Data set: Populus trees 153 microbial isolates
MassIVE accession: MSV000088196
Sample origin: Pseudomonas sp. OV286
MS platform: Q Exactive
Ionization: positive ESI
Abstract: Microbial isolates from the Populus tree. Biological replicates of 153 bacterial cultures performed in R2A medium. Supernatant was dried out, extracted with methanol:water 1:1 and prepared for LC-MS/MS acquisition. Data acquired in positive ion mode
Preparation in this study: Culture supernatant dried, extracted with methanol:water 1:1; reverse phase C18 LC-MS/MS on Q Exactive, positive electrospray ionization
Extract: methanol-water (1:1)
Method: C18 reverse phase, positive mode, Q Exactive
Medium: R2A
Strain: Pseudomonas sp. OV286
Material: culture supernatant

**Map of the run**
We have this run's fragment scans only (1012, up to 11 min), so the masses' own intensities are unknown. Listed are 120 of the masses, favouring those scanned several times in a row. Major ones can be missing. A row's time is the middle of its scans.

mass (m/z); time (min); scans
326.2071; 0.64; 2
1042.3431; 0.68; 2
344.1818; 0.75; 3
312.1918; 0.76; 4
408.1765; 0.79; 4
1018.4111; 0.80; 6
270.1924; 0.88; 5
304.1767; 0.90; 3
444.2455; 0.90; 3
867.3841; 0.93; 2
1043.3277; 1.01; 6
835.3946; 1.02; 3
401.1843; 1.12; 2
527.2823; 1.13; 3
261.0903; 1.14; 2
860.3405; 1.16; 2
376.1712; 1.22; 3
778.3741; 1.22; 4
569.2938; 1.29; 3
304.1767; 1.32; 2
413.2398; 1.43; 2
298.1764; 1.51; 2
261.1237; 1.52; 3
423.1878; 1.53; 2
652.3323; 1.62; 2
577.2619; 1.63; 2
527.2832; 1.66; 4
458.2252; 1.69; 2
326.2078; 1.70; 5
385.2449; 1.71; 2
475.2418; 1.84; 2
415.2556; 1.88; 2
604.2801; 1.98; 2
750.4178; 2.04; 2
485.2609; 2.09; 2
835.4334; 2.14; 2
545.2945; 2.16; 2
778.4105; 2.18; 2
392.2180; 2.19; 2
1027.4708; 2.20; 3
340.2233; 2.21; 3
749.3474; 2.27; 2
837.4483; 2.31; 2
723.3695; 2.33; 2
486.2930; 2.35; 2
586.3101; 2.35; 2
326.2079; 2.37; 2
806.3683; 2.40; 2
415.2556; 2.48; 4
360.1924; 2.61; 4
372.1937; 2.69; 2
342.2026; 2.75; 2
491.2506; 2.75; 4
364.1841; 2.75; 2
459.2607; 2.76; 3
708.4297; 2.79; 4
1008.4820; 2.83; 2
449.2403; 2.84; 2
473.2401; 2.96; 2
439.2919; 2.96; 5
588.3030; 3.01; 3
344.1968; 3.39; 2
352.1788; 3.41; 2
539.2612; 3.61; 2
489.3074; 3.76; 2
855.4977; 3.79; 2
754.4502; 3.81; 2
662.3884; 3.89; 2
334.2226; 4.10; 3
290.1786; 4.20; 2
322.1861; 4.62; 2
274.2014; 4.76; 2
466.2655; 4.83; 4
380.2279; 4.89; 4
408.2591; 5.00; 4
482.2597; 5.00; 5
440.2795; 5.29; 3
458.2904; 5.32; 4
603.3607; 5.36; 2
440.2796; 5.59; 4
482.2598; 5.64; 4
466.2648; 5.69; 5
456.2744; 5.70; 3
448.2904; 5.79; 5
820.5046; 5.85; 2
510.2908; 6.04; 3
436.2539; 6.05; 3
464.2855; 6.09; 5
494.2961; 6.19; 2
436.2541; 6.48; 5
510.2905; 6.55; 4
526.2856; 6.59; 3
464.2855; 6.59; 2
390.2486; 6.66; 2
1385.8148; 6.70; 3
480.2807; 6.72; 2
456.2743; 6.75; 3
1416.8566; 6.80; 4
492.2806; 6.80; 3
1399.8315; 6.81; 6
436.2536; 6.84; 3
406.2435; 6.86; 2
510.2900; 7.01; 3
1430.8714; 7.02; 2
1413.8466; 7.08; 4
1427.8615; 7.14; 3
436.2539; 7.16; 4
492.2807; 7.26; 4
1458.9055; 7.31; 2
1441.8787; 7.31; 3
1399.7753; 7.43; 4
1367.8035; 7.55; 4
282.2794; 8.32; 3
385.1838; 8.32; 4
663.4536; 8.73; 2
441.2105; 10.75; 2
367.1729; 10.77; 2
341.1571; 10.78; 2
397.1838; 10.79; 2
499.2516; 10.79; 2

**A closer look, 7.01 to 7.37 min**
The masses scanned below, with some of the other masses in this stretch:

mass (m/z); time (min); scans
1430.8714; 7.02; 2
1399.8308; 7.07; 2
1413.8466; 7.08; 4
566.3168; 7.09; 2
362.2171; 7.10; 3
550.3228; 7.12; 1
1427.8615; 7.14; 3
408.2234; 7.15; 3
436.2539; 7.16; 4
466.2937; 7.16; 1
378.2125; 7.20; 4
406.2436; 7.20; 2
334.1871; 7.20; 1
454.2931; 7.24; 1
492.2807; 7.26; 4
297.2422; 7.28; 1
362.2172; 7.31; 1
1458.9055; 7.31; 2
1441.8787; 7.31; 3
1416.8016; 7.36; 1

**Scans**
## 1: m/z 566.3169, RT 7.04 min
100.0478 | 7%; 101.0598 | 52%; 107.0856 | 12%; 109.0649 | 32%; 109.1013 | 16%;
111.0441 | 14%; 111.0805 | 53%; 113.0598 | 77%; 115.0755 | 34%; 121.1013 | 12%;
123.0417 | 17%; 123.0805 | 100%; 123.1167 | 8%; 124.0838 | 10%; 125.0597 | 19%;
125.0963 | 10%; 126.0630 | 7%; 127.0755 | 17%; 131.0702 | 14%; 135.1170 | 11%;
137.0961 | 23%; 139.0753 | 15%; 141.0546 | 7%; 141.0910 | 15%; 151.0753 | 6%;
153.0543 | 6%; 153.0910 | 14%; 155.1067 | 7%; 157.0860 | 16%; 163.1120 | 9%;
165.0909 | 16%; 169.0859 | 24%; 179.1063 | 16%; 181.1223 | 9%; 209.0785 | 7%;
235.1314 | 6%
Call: C26H48NO12+; most likely C26H44O12 as [M+NH4]+. No structure assigned.
Assigned peaks: m/z 101.0598 C5H9O2+; m/z 107.0856 C8H11+; m/z 109.0649 C7H9O+; m/z 109.1013 C8H13+; m/z 111.0441 C6H7O2+; m/z 111.0805 C7H11O+; m/z 113.0598 C6H9O2+; m/z 115.0755 C6H11O2+; m/z 121.1013 C9H13+; m/z 123.0805 C8H11O+; m/z 123.1167 C9H15+; m/z 125.0597 C7H9O2+; m/z 125.0963 C8H13O+; m/z 127.0755 C7H11O2+; m/z 131.0702 C6H11O3+; m/z 135.1170 C10H15+; m/z 137.0961 C9H13O+; m/z 139.0753 C8H11O2+; m/z 141.0546 C7H9O3+; m/z 141.0910 C8H13O2+; m/z 151.0753 C9H11O2+; m/z 153.0543 C8H9O3+; m/z 153.0910 C9H13O2+; m/z 155.1067 C9H15O2+; m/z 157.0860 C8H13O3+; m/z 163.1120 C11H15O+; m/z 165.0909 C10H13O2+; m/z 169.0859 C9H13O3+; m/z 179.1063 C11H15O2+; m/z 181.1223 C11H17O2+

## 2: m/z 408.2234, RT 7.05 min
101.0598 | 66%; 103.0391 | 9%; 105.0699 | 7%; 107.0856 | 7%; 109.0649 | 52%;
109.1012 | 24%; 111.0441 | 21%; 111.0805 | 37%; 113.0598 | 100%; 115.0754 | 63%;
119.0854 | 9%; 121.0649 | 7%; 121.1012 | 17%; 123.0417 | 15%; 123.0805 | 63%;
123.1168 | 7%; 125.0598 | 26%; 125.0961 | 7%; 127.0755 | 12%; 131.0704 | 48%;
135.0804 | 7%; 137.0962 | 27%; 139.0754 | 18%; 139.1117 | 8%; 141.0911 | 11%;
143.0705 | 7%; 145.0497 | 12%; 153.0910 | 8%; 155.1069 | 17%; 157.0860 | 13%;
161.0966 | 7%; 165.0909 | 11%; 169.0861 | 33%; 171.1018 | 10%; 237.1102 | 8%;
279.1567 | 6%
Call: C18H34NO9+; most likely C18H30O9 as [M+NH4]+. No structure assigned.
Assigned peaks: m/z 101.0598 C5H9O2+; m/z 103.0391 C4H7O3+; m/z 105.0699 C8H9+; m/z 107.0856 C8H11+; m/z 109.0649 C7H9O+; m/z 109.1012 C8H13+; m/z 111.0441 C6H7O2+; m/z 111.0805 C7H11O+; m/z 113.0598 C6H9O2+; m/z 115.0754 C6H11O2+; m/z 119.0854 C9H11+; m/z 121.0649 C8H9O+; m/z 121.1012 C9H13+; m/z 123.0805 C8H11O+; m/z 123.1168 C9H15+; m/z 125.0598 C7H9O2+; m/z 125.0961 C8H13O+; m/z 127.0755 C7H11O2+; m/z 131.0704 C6H11O3+; m/z 135.0804 C9H11O+; m/z 137.0962 C9H13O+; m/z 139.0754 C8H11O2+; m/z 139.1117 C9H15O+; m/z 141.0911 C8H13O2+; m/z 143.0705 C7H11O3+; m/z 145.0497 C6H9O4+; m/z 153.0910 C9H13O2+; m/z 155.1069 C9H15O2+; m/z 157.0860 C8H13O3+; m/z 161.0966 C11H13O+; m/z 165.0909 C10H13O2+; m/z 169.0861 C9H13O3+; m/z 171.1018 C9H15O3+

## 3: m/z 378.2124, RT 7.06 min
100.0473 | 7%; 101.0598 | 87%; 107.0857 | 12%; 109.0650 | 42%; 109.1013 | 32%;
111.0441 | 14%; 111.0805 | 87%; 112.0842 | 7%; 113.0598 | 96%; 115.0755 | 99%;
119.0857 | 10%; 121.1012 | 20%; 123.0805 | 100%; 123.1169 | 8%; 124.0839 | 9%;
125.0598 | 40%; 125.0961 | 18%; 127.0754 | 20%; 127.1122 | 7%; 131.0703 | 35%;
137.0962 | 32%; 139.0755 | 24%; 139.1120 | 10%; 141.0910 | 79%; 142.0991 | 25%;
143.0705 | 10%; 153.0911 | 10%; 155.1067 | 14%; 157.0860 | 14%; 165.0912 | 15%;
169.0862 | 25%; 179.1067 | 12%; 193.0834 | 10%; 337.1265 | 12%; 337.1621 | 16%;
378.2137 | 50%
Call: Best ion formula, uncertain: C17H32NO8+.
Assigned peaks: m/z 101.0598 C5H9O2+; m/z 107.0857 C8H11+; m/z 109.0650 C7H9O+; m/z 109.1013 C8H13+; m/z 111.0441 C6H7O2+; m/z 111.0805 C7H11O+; m/z 113.0598 C6H9O2+; m/z 115.0755 C6H11O2+; m/z 119.0857 C9H11+; m/z 121.1012 C9H13+; m/z 123.0805 C8H11O+; m/z 123.1169 C9H15+; m/z 125.0598 C7H9O2+; m/z 125.0961 C8H13O+; m/z 127.0754 C7H11O2+; m/z 127.1122 C8H15O+; m/z 131.0703 C6H11O3+; m/z 137.0962 C9H13O+; m/z 139.0755 C8H11O2+; m/z 139.1120 C9H15O+; m/z 141.0910 C8H13O2+; m/z 143.0705 C7H11O3+; m/z 153.0911 C9H13O2+; m/z 155.1067 C9H15O2+; m/z 157.0860 C8H13O3+; m/z 165.0912 C10H13O2+; m/z 169.0862 C9H13O3+; m/z 179.1067 C11H15O2+; m/z 378.2137 precursor

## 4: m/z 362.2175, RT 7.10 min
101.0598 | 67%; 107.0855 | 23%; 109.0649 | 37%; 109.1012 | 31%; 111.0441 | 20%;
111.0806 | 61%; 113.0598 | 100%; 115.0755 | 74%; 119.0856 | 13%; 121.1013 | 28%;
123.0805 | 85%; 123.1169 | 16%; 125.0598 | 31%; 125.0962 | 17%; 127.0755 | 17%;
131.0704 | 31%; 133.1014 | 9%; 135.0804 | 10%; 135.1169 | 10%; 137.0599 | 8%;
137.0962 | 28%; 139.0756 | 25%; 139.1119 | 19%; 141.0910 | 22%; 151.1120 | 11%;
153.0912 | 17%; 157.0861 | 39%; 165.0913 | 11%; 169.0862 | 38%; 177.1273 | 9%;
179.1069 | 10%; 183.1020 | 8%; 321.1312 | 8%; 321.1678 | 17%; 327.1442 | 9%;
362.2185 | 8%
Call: C17H32NO7+; most likely C17H28O7 as [M+NH4]+. No structure assigned.
Assigned peaks: m/z 101.0598 C5H9O2+; m/z 107.0855 C8H11+; m/z 109.0649 C7H9O+; m/z 109.1012 C8H13+; m/z 111.0441 C6H7O2+; m/z 111.0806 C7H11O+; m/z 113.0598 C6H9O2+; m/z 115.0755 C6H11O2+; m/z 119.0856 C9H11+; m/z 121.1013 C9H13+; m/z 123.0805 C8H11O+; m/z 123.1169 C9H15+; m/z 125.0598 C7H9O2+; m/z 125.0962 C8H13O+; m/z 127.0755 C7H11O2+; m/z 131.0704 C6H11O3+; m/z 133.1014 C10H13+; m/z 135.0804 C9H11O+; m/z 135.1169 C10H15+; m/z 137.0599 C8H9O2+; m/z 137.0962 C9H13O+; m/z 139.0756 C8H11O2+; m/z 139.1119 C9H15O+; m/z 141.0910 C8H13O2+; m/z 151.1120 C10H15O+; m/z 153.0912 C9H13O2+; m/z 157.0861 C8H13O3+; m/z 165.0913 C10H13O2+; m/z 169.0862 C9H13O3+; m/z 177.1273 C12H17O+; m/z 179.1069 C11H15O2+; m/z 183.1020 C10H15O3+; m/z 362.2185 precursor

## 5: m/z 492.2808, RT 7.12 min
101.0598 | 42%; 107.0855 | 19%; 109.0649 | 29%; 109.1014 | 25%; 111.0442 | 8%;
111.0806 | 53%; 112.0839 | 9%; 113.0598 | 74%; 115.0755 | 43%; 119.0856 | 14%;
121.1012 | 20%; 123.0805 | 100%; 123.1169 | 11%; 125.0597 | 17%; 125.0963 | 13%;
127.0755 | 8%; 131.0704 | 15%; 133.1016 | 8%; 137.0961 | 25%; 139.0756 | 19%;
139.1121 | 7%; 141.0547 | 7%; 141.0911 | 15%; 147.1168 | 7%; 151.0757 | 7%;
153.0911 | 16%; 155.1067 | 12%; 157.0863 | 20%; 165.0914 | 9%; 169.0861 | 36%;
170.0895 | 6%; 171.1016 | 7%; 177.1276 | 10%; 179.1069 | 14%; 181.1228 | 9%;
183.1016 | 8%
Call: C23H42NO10+; most likely C23H38O10 as [M+NH4]+. No structure assigned.
Assigned peaks: m/z 101.0598 C5H9O2+; m/z 107.0855 C8H11+; m/z 109.0649 C7H9O+; m/z 109.1014 C8H13+; m/z 111.0442 C6H7O2+; m/z 111.0806 C7H11O+; m/z 113.0598 C6H9O2+; m/z 115.0755 C6H11O2+; m/z 119.0856 C9H11+; m/z 121.1012 C9H13+; m/z 123.0805 C8H11O+; m/z 123.1169 C9H15+; m/z 125.0597 C7H9O2+; m/z 125.0963 C8H13O+; m/z 127.0755 C7H11O2+; m/z 131.0704 C6H11O3+; m/z 133.1016 C10H13+; m/z 137.0961 C9H13O+; m/z 139.0756 C8H11O2+; m/z 139.1121 C9H15O+; m/z 141.0547 C7H9O3+; m/z 141.0911 C8H13O2+; m/z 147.1168 C11H15+; m/z 151.0757 C9H11O2+; m/z 153.0911 C9H13O2+; m/z 155.1067 C9H15O2+; m/z 157.0863 C8H13O3+; m/z 165.0914 C10H13O2+; m/z 169.0861 C9H13O3+; m/z 171.1016 C9H15O3+; m/z 177.1276 C12H17O+; m/z 179.1069 C11H15O2+; m/z 181.1228 C11H17O2+; m/z 183.1016 C10H15O3+

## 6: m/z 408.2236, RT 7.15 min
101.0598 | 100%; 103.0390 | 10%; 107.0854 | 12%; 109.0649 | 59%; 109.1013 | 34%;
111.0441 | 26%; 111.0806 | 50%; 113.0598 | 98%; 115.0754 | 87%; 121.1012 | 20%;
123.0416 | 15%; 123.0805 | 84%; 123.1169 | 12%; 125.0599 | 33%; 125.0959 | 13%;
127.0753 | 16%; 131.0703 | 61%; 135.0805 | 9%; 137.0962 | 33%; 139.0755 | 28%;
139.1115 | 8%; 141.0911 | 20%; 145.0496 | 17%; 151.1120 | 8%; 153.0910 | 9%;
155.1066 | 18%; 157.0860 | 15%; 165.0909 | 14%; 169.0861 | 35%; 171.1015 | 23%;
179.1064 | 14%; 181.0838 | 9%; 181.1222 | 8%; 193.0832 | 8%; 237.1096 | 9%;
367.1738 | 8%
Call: C18H34NO9+; most likely C18H30O9 as [M+NH4]+. No structure assigned.
Assigned peaks: m/z 101.0598 C5H9O2+; m/z 103.0390 C4H7O3+; m/z 107.0854 C8H11+; m/z 109.0649 C7H9O+; m/z 109.1013 C8H13+; m/z 111.0441 C6H7O2+; m/z 111.0806 C7H11O+; m/z 113.0598 C6H9O2+; m/z 115.0754 C6H11O2+; m/z 121.1012 C9H13+; m/z 123.0805 C8H11O+; m/z 123.1169 C9H15+; m/z 125.0599 C7H9O2+; m/z 125.0959 C8H13O+; m/z 127.0753 C7H11O2+; m/z 131.0703 C6H11O3+; m/z 135.0805 C9H11O+; m/z 137.0962 C9H13O+; m/z 139.0755 C8H11O2+; m/z 139.1115 C9H15O+; m/z 141.0911 C8H13O2+; m/z 145.0496 C6H9O4+; m/z 151.1120 C10H15O+; m/z 153.0910 C9H13O2+; m/z 155.1066 C9H15O2+; m/z 157.0860 C8H13O3+; m/z 165.0909 C10H13O2+; m/z 169.0861 C9H13O3+; m/z 171.1015 C9H15O3+; m/z 179.1064 C11H15O2+; m/z 181.1222 C11H17O2+

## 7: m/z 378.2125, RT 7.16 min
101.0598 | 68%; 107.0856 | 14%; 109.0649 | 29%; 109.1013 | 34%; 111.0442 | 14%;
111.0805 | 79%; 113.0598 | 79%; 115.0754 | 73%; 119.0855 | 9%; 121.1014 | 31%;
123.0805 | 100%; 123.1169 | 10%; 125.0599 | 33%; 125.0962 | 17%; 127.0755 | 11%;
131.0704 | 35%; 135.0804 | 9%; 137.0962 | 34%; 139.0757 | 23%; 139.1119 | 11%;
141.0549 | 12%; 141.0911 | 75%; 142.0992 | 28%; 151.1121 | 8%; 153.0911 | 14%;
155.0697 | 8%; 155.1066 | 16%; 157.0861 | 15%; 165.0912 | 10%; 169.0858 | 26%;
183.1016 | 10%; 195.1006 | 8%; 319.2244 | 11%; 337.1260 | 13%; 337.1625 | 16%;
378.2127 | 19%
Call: Best ion formula, uncertain: C17H32NO8+.
Assigned peaks: m/z 101.0598 C5H9O2+; m/z 107.0856 C8H11+; m/z 109.0649 C7H9O+; m/z 109.1013 C8H13+; m/z 111.0442 C6H7O2+; m/z 111.0805 C7H11O+; m/z 113.0598 C6H9O2+; m/z 115.0754 C6H11O2+; m/z 119.0855 C9H11+; m/z 121.1014 C9H13+; m/z 123.0805 C8H11O+; m/z 123.1169 C9H15+; m/z 125.0599 C7H9O2+; m/z 125.0962 C8H13O+; m/z 127.0755 C7H11O2+; m/z 131.0704 C6H11O3+; m/z 135.0804 C9H11O+; m/z 137.0962 C9H13O+; m/z 139.0757 C8H11O2+; m/z 139.1119 C9H15O+; m/z 141.0549 C7H9O3+; m/z 141.0911 C8H13O2+; m/z 151.1121 C10H15O+; m/z 153.0911 C9H13O2+; m/z 155.0697 C8H11O3+; m/z 155.1066 C9H15O2+; m/z 157.0861 C8H13O3+; m/z 165.0912 C10H13O2+; m/z 169.0858 C9H13O3+; m/z 183.1016 C10H15O3+; m/z 378.2127 precursor

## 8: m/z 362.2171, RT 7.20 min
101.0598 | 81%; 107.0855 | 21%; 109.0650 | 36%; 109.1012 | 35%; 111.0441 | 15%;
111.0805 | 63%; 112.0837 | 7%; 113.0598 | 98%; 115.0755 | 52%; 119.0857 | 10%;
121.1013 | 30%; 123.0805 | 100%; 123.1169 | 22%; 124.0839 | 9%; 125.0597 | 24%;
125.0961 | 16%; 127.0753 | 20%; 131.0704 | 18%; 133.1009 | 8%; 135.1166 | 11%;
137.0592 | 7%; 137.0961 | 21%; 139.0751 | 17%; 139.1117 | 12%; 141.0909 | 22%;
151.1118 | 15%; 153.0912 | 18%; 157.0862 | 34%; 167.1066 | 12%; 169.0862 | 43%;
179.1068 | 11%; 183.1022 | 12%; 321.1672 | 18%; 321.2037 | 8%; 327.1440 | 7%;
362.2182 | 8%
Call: C17H32NO7+; most likely C17H28O7 as [M+NH4]+. No structure assigned.
Assigned peaks: m/z 101.0598 C5H9O2+; m/z 107.0855 C8H11+; m/z 109.0650 C7H9O+; m/z 109.1012 C8H13+; m/z 111.0441 C6H7O2+; m/z 111.0805 C7H11O+; m/z 113.0598 C6H9O2+; m/z 115.0755 C6H11O2+; m/z 119.0857 C9H11+; m/z 121.1013 C9H13+; m/z 123.0805 C8H11O+; m/z 123.1169 C9H15+; m/z 125.0597 C7H9O2+; m/z 125.0961 C8H13O+; m/z 127.0753 C7H11O2+; m/z 131.0704 C6H11O3+; m/z 133.1009 C10H13+; m/z 135.1166 C10H15+; m/z 137.0592 C8H9O2+; m/z 137.0961 C9H13O+; m/z 139.0751 C8H11O2+; m/z 139.1117 C9H15O+; m/z 141.0909 C8H13O2+; m/z 151.1118 C10H15O+; m/z 153.0912 C9H13O2+; m/z 157.0862 C8H13O3+; m/z 167.1066 C10H15O2+; m/z 169.0862 C9H13O3+; m/z 179.1068 C11H15O2+; m/z 183.1022 C10H15O3+; m/z 362.2182 precursor

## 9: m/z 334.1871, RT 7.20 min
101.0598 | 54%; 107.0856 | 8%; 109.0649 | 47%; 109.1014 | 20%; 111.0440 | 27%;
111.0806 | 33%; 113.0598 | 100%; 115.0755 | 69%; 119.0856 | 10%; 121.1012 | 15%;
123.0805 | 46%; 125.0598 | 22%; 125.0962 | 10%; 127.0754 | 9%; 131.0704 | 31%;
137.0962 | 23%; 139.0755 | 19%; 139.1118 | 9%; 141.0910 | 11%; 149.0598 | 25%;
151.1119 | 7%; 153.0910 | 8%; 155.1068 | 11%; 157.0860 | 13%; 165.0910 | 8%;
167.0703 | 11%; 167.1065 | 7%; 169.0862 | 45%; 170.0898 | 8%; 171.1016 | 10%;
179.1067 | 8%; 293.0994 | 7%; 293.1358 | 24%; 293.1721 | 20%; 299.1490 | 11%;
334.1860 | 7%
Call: C15H28NO7+; most likely C15H24O7 as [M+NH4]+. No structure assigned.
Assigned peaks: m/z 101.0598 C5H9O2+; m/z 107.0856 C8H11+; m/z 109.0649 C7H9O+; m/z 109.1014 C8H13+; m/z 111.0440 C6H7O2+; m/z 111.0806 C7H11O+; m/z 113.0598 C6H9O2+; m/z 115.0755 C6H11O2+; m/z 119.0856 C9H11+; m/z 121.1012 C9H13+; m/z 123.0805 C8H11O+; m/z 125.0598 C7H9O2+; m/z 125.0962 C8H13O+; m/z 127.0754 C7H11O2+; m/z 131.0704 C6H11O3+; m/z 137.0962 C9H13O+; m/z 139.0755 C8H11O2+; m/z 139.1118 C9H15O+; m/z 141.0910 C8H13O2+; m/z 149.0598 C9H9O2+; m/z 151.1119 C10H15O+; m/z 153.0910 C9H13O2+; m/z 155.1068 C9H15O2+; m/z 157.0860 C8H13O3+; m/z 165.0910 C10H13O2+; m/z 167.0703 C9H11O3+; m/z 167.1065 C10H15O2+; m/z 169.0862 C9H13O3+; m/z 171.1016 C9H15O3+; m/z 179.1067 C11H15O2+; m/z 299.1490 C15H23O6+ loss of H2O + NH3; m/z 334.1860 precursor

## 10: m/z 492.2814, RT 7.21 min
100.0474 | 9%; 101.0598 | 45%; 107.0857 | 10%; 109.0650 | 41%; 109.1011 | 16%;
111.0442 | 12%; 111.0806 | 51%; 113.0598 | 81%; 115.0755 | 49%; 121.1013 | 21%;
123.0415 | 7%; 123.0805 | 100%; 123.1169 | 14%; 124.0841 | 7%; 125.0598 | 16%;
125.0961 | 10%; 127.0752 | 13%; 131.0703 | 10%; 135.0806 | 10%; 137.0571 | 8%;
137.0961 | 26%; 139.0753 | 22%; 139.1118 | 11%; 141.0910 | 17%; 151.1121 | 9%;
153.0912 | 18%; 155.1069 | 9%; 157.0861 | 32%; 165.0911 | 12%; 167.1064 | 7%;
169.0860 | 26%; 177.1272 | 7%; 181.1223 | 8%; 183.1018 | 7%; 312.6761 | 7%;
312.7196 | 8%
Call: C23H42NO10+; most likely C23H38O10 as [M+NH4]+. No structure assigned.
Assigned peaks: m/z 101.0598 C5H9O2+; m/z 107.0857 C8H11+; m/z 109.0650 C7H9O+; m/z 109.1011 C8H13+; m/z 111.0442 C6H7O2+; m/z 111.0806 C7H11O+; m/z 113.0598 C6H9O2+; m/z 115.0755 C6H11O2+; m/z 121.1013 C9H13+; m/z 123.0805 C8H11O+; m/z 123.1169 C9H15+; m/z 125.0598 C7H9O2+; m/z 125.0961 C8H13O+; m/z 127.0752 C7H11O2+; m/z 131.0703 C6H11O3+; m/z 135.0806 C9H11O+; m/z 137.0961 C9H13O+; m/z 139.0753 C8H11O2+; m/z 139.1118 C9H15O+; m/z 141.0910 C8H13O2+; m/z 151.1121 C10H15O+; m/z 153.0912 C9H13O2+; m/z 155.1069 C9H15O2+; m/z 157.0861 C8H13O3+; m/z 165.0911 C10H13O2+; m/z 167.1064 C10H15O2+; m/z 169.0860 C9H13O3+; m/z 177.1272 C12H17O+; m/z 181.1223 C11H17O2+; m/z 183.1018 C10H15O3+

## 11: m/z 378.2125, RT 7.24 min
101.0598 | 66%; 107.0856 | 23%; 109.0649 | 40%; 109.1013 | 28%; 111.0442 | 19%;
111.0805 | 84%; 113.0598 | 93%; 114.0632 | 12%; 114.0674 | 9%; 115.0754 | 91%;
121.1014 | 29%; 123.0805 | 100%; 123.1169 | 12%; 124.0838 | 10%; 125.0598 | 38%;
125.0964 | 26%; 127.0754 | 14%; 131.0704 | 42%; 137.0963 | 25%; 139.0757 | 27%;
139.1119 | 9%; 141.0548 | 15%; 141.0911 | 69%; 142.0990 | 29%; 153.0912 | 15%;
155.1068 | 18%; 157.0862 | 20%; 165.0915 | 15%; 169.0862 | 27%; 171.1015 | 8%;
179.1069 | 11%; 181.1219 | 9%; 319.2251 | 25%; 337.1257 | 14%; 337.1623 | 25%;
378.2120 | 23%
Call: Best ion formula, uncertain: C17H32NO8+.
Assigned peaks: m/z 101.0598 C5H9O2+; m/z 107.0856 C8H11+; m/z 109.0649 C7H9O+; m/z 109.1013 C8H13+; m/z 111.0442 C6H7O2+; m/z 111.0805 C7H11O+; m/z 113.0598 C6H9O2+; m/z 115.0754 C6H11O2+; m/z 121.1014 C9H13+; m/z 123.0805 C8H11O+; m/z 123.1169 C9H15+; m/z 125.0598 C7H9O2+; m/z 125.0964 C8H13O+; m/z 127.0754 C7H11O2+; m/z 131.0704 C6H11O3+; m/z 137.0963 C9H13O+; m/z 139.0757 C8H11O2+; m/z 139.1119 C9H15O+; m/z 141.0548 C7H9O3+; m/z 141.0911 C8H13O2+; m/z 153.0912 C9H13O2+; m/z 155.1068 C9H15O2+; m/z 157.0862 C8H13O3+; m/z 165.0915 C10H13O2+; m/z 169.0862 C9H13O3+; m/z 171.1015 C9H15O3+; m/z 179.1069 C11H15O2+; m/z 181.1219 C11H17O2+; m/z 378.2120 precursor

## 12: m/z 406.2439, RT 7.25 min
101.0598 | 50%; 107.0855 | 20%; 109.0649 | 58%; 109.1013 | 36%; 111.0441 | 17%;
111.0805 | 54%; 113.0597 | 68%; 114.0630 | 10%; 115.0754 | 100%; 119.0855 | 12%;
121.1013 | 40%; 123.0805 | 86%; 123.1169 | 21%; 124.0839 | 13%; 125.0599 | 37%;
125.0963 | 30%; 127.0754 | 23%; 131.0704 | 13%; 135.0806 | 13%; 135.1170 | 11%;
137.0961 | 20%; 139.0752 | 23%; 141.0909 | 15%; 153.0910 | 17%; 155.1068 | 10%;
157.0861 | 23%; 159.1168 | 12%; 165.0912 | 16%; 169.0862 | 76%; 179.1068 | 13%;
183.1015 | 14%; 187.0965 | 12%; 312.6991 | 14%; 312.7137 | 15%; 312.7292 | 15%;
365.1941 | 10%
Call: C19H36NO8+; most likely C19H32O8 as [M+NH4]+. No structure assigned.
Assigned peaks: m/z 101.0598 C5H9O2+; m/z 107.0855 C8H11+; m/z 109.0649 C7H9O+; m/z 109.1013 C8H13+; m/z 111.0441 C6H7O2+; m/z 111.0805 C7H11O+; m/z 113.0597 C6H9O2+; m/z 115.0754 C6H11O2+; m/z 119.0855 C9H11+; m/z 121.1013 C9H13+; m/z 123.0805 C8H11O+; m/z 123.1169 C9H15+; m/z 125.0599 C7H9O2+; m/z 125.0963 C8H13O+; m/z 127.0754 C7H11O2+; m/z 131.0704 C6H11O3+; m/z 135.0806 C9H11O+; m/z 135.1170 C10H15+; m/z 137.0961 C9H13O+; m/z 139.0752 C8H11O2+; m/z 141.0909 C8H13O2+; m/z 153.0910 C9H13O2+; m/z 155.1068 C9H15O2+; m/z 157.0861 C8H13O3+; m/z 159.1168 C12H15+; m/z 165.0912 C10H13O2+; m/z 169.0862 C9H13O3+; m/z 179.1068 C11H15O2+; m/z 183.1015 C10H15O3+; m/z 187.0965 C9H15O4+

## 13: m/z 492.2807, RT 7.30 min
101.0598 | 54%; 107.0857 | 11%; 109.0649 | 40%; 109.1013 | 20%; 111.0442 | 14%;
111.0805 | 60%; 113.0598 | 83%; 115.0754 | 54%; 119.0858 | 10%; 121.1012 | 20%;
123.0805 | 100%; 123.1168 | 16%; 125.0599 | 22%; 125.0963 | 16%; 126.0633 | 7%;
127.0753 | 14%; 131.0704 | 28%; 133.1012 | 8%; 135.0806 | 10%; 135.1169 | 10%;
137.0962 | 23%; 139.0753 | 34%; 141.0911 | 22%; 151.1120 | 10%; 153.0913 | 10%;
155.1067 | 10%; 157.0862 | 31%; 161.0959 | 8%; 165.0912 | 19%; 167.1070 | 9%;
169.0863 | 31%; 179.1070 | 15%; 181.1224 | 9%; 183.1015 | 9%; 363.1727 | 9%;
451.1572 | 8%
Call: C23H42NO10+; most likely C23H38O10 as [M+NH4]+. No structure assigned.
Assigned peaks: m/z 101.0598 C5H9O2+; m/z 107.0857 C8H11+; m/z 109.0649 C7H9O+; m/z 109.1013 C8H13+; m/z 111.0442 C6H7O2+; m/z 111.0805 C7H11O+; m/z 113.0598 C6H9O2+; m/z 115.0754 C6H11O2+; m/z 119.0858 C9H11+; m/z 121.1012 C9H13+; m/z 123.0805 C8H11O+; m/z 123.1168 C9H15+; m/z 125.0599 C7H9O2+; m/z 125.0963 C8H13O+; m/z 127.0753 C7H11O2+; m/z 131.0704 C6H11O3+; m/z 133.1012 C10H13+; m/z 135.0806 C9H11O+; m/z 135.1169 C10H15+; m/z 137.0962 C9H13O+; m/z 139.0753 C8H11O2+; m/z 141.0911 C8H13O2+; m/z 151.1120 C10H15O+; m/z 153.0913 C9H13O2+; m/z 155.1067 C9H15O2+; m/z 157.0862 C8H13O3+; m/z 161.0959 C11H13O+; m/z 165.0912 C10H13O2+; m/z 167.1070 C10H15O2+; m/z 169.0863 C9H13O3+; m/z 179.1070 C11H15O2+; m/z 181.1224 C11H17O2+; m/z 183.1015 C10H15O3+

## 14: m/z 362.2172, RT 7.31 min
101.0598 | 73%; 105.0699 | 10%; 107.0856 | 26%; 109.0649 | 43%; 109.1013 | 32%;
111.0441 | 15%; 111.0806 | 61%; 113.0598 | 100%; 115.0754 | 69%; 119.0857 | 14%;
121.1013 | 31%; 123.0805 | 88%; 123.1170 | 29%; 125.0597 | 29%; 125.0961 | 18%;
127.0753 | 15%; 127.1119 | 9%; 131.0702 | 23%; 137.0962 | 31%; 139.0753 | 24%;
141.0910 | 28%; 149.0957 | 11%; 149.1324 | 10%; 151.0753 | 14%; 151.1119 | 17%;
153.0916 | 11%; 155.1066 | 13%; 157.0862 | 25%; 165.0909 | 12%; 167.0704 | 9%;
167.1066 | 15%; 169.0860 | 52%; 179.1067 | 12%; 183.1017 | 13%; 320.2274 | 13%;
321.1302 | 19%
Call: C17H32NO7+; most likely C17H28O7 as [M+NH4]+. No structure assigned.
Assigned peaks: m/z 101.0598 C5H9O2+; m/z 105.0699 C8H9+; m/z 107.0856 C8H11+; m/z 109.0649 C7H9O+; m/z 109.1013 C8H13+; m/z 111.0441 C6H7O2+; m/z 111.0806 C7H11O+; m/z 113.0598 C6H9O2+; m/z 115.0754 C6H11O2+; m/z 119.0857 C9H11+; m/z 121.1013 C9H13+; m/z 123.0805 C8H11O+; m/z 123.1170 C9H15+; m/z 125.0597 C7H9O2+; m/z 125.0961 C8H13O+; m/z 127.0753 C7H11O2+; m/z 127.1119 C8H15O+; m/z 131.0702 C6H11O3+; m/z 137.0962 C9H13O+; m/z 139.0753 C8H11O2+; m/z 141.0910 C8H13O2+; m/z 149.0957 C10H13O+; m/z 149.1324 C11H17+; m/z 151.0753 C9H11O2+; m/z 151.1119 C10H15O+; m/z 153.0916 C9H13O2+; m/z 155.1066 C9H15O2+; m/z 157.0862 C8H13O3+; m/z 165.0909 C10H13O2+; m/z 167.0704 C9H11O3+; m/z 167.1066 C10H15O2+; m/z 169.0860 C9H13O3+; m/z 179.1067 C11H15O2+; m/z 183.1017 C10H15O3+

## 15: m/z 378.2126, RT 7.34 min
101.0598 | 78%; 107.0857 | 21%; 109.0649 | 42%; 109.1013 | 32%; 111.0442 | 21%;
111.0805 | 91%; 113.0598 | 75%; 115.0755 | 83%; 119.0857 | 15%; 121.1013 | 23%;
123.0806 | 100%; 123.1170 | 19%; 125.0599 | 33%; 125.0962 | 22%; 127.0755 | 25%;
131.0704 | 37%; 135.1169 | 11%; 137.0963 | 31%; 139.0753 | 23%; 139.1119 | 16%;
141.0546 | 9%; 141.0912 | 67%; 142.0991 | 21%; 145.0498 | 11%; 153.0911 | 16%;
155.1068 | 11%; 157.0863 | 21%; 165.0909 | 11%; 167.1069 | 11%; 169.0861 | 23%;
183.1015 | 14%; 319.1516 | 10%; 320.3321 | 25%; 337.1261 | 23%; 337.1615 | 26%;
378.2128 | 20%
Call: Best ion formula, uncertain: C17H32NO8+.
Assigned peaks: m/z 101.0598 C5H9O2+; m/z 107.0857 C8H11+; m/z 109.0649 C7H9O+; m/z 109.1013 C8H13+; m/z 111.0442 C6H7O2+; m/z 111.0805 C7H11O+; m/z 113.0598 C6H9O2+; m/z 115.0755 C6H11O2+; m/z 119.0857 C9H11+; m/z 121.1013 C9H13+; m/z 123.0806 C8H11O+; m/z 123.1170 C9H15+; m/z 125.0599 C7H9O2+; m/z 125.0962 C8H13O+; m/z 127.0755 C7H11O2+; m/z 131.0704 C6H11O3+; m/z 135.1169 C10H15+; m/z 137.0963 C9H13O+; m/z 139.0753 C8H11O2+; m/z 139.1119 C9H15O+; m/z 141.0546 C7H9O3+; m/z 141.0912 C8H13O2+; m/z 145.0498 C6H9O4+; m/z 153.0911 C9H13O2+; m/z 155.1068 C9H15O2+; m/z 157.0863 C8H13O3+; m/z 165.0909 C10H13O2+; m/z 167.1069 C10H15O2+; m/z 169.0861 C9H13O3+; m/z 183.1015 C10H15O3+; m/z 378.2128 precursor

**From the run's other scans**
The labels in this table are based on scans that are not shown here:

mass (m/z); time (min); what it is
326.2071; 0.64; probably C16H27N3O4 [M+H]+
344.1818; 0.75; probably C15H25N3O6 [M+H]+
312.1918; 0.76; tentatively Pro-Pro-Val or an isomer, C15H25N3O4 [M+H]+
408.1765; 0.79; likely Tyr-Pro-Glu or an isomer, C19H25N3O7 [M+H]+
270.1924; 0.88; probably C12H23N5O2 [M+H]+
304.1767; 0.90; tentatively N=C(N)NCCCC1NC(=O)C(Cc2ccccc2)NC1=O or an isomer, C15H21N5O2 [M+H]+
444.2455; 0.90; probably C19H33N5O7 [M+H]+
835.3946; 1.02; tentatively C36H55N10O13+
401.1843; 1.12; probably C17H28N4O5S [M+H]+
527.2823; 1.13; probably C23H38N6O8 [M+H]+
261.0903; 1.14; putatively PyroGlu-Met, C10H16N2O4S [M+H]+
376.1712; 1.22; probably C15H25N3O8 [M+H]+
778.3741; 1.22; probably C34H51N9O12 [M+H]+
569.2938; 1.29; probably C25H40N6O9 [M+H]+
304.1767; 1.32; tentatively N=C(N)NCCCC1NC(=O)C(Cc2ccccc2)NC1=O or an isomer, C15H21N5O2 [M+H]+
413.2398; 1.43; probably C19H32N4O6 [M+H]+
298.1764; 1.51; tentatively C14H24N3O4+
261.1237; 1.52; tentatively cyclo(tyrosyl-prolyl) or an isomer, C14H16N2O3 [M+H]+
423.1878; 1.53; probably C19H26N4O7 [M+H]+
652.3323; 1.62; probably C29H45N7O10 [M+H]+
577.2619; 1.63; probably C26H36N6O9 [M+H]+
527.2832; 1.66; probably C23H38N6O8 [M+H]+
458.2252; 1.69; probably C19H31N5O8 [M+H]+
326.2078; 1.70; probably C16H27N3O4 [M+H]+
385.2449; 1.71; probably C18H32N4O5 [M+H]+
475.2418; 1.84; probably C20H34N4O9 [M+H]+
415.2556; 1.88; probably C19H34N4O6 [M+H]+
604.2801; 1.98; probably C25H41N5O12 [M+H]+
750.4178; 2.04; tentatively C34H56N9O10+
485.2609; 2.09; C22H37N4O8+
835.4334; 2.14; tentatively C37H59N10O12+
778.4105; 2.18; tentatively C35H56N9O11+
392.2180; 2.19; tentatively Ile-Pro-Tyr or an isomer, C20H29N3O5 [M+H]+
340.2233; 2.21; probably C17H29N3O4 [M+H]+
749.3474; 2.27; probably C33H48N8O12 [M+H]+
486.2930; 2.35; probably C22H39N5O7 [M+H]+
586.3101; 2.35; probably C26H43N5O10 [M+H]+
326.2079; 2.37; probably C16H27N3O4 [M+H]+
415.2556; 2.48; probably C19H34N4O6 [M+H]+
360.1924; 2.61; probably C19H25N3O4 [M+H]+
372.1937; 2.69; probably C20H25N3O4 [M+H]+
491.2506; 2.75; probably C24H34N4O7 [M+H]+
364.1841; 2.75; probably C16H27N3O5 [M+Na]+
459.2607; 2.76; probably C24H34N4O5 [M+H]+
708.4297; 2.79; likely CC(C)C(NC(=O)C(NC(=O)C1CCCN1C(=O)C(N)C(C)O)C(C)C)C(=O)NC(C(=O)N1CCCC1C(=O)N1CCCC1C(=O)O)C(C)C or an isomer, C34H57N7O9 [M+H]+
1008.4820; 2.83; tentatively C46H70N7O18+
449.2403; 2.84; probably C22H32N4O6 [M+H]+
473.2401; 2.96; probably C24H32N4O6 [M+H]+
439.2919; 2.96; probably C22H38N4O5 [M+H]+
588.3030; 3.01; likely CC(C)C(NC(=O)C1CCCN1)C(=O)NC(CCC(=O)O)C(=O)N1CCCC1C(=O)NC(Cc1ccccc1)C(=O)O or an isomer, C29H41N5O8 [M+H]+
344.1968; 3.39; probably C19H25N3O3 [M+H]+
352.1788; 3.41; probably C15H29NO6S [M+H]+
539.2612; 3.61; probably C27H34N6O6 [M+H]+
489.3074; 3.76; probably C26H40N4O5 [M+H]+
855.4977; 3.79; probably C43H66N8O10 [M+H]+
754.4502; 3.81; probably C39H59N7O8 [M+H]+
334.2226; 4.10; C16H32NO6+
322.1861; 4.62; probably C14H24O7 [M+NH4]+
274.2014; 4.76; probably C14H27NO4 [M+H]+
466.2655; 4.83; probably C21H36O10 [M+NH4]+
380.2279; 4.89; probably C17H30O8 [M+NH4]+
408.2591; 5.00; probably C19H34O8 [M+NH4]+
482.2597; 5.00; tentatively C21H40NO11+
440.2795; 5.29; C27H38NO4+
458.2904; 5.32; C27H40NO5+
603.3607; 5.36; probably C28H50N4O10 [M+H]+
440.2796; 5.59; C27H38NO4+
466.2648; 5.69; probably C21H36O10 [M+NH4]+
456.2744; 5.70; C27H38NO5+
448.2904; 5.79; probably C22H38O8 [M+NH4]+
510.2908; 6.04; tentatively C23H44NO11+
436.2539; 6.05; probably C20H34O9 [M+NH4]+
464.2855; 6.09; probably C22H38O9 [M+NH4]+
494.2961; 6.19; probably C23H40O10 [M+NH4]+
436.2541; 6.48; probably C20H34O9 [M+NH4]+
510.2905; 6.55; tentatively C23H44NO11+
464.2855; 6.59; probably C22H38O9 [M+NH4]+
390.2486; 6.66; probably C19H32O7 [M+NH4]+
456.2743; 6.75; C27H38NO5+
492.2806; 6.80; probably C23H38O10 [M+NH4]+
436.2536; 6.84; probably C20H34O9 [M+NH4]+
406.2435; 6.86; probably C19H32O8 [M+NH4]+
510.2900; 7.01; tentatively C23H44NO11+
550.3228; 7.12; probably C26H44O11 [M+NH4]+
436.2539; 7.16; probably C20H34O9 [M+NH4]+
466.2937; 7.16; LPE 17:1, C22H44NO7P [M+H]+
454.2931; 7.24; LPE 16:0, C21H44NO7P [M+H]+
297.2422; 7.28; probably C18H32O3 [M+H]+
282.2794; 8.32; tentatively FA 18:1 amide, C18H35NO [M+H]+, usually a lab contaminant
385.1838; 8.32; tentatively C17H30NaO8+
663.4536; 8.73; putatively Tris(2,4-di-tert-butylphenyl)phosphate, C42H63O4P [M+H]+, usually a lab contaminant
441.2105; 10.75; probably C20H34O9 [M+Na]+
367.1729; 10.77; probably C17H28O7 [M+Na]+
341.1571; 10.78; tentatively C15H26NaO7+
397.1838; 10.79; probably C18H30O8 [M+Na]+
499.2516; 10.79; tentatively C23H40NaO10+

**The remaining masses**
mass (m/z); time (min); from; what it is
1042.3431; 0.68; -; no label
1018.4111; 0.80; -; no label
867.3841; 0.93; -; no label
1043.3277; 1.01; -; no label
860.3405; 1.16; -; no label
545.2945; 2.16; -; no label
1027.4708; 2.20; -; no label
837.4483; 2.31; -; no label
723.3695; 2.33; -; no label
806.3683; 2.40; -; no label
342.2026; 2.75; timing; probably [M+H]+ of the molecule that gives 364.1841 (C16H27N3O5)
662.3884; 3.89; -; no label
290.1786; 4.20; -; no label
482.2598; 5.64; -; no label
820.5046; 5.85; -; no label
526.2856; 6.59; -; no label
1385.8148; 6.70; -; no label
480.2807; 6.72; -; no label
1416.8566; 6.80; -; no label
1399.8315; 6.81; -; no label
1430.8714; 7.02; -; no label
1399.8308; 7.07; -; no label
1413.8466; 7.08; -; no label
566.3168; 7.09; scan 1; probably C26H44O12 [M+NH4]+
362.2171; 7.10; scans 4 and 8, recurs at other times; probably C17H28O7 [M+NH4]+ (perhaps background, or a peak's tail)
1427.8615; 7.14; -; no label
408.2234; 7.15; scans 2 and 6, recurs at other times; probably C18H30O9 [M+NH4]+ (perhaps background, or a peak's tail)
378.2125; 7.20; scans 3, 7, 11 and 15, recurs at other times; tentatively C17H32NO8+ (perhaps background, or a peak's tail)
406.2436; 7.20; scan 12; probably C19H32O8 [M+NH4]+
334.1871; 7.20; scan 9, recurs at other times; probably C15H24O7 [M+NH4]+ (perhaps background, or a peak's tail)
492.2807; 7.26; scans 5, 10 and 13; probably C23H38O10 [M+NH4]+
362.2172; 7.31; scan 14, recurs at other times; probably C17H28O7 [M+NH4]+ (perhaps background, or a peak's tail)
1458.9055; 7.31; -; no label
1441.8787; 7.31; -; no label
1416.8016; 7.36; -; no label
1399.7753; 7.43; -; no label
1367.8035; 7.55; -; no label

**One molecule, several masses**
- At 2.75 min, 2 masses probably come from one molecule, C16H27N3O5: 364.1841 [M+Na]+ and 342.2026 [M+H]+.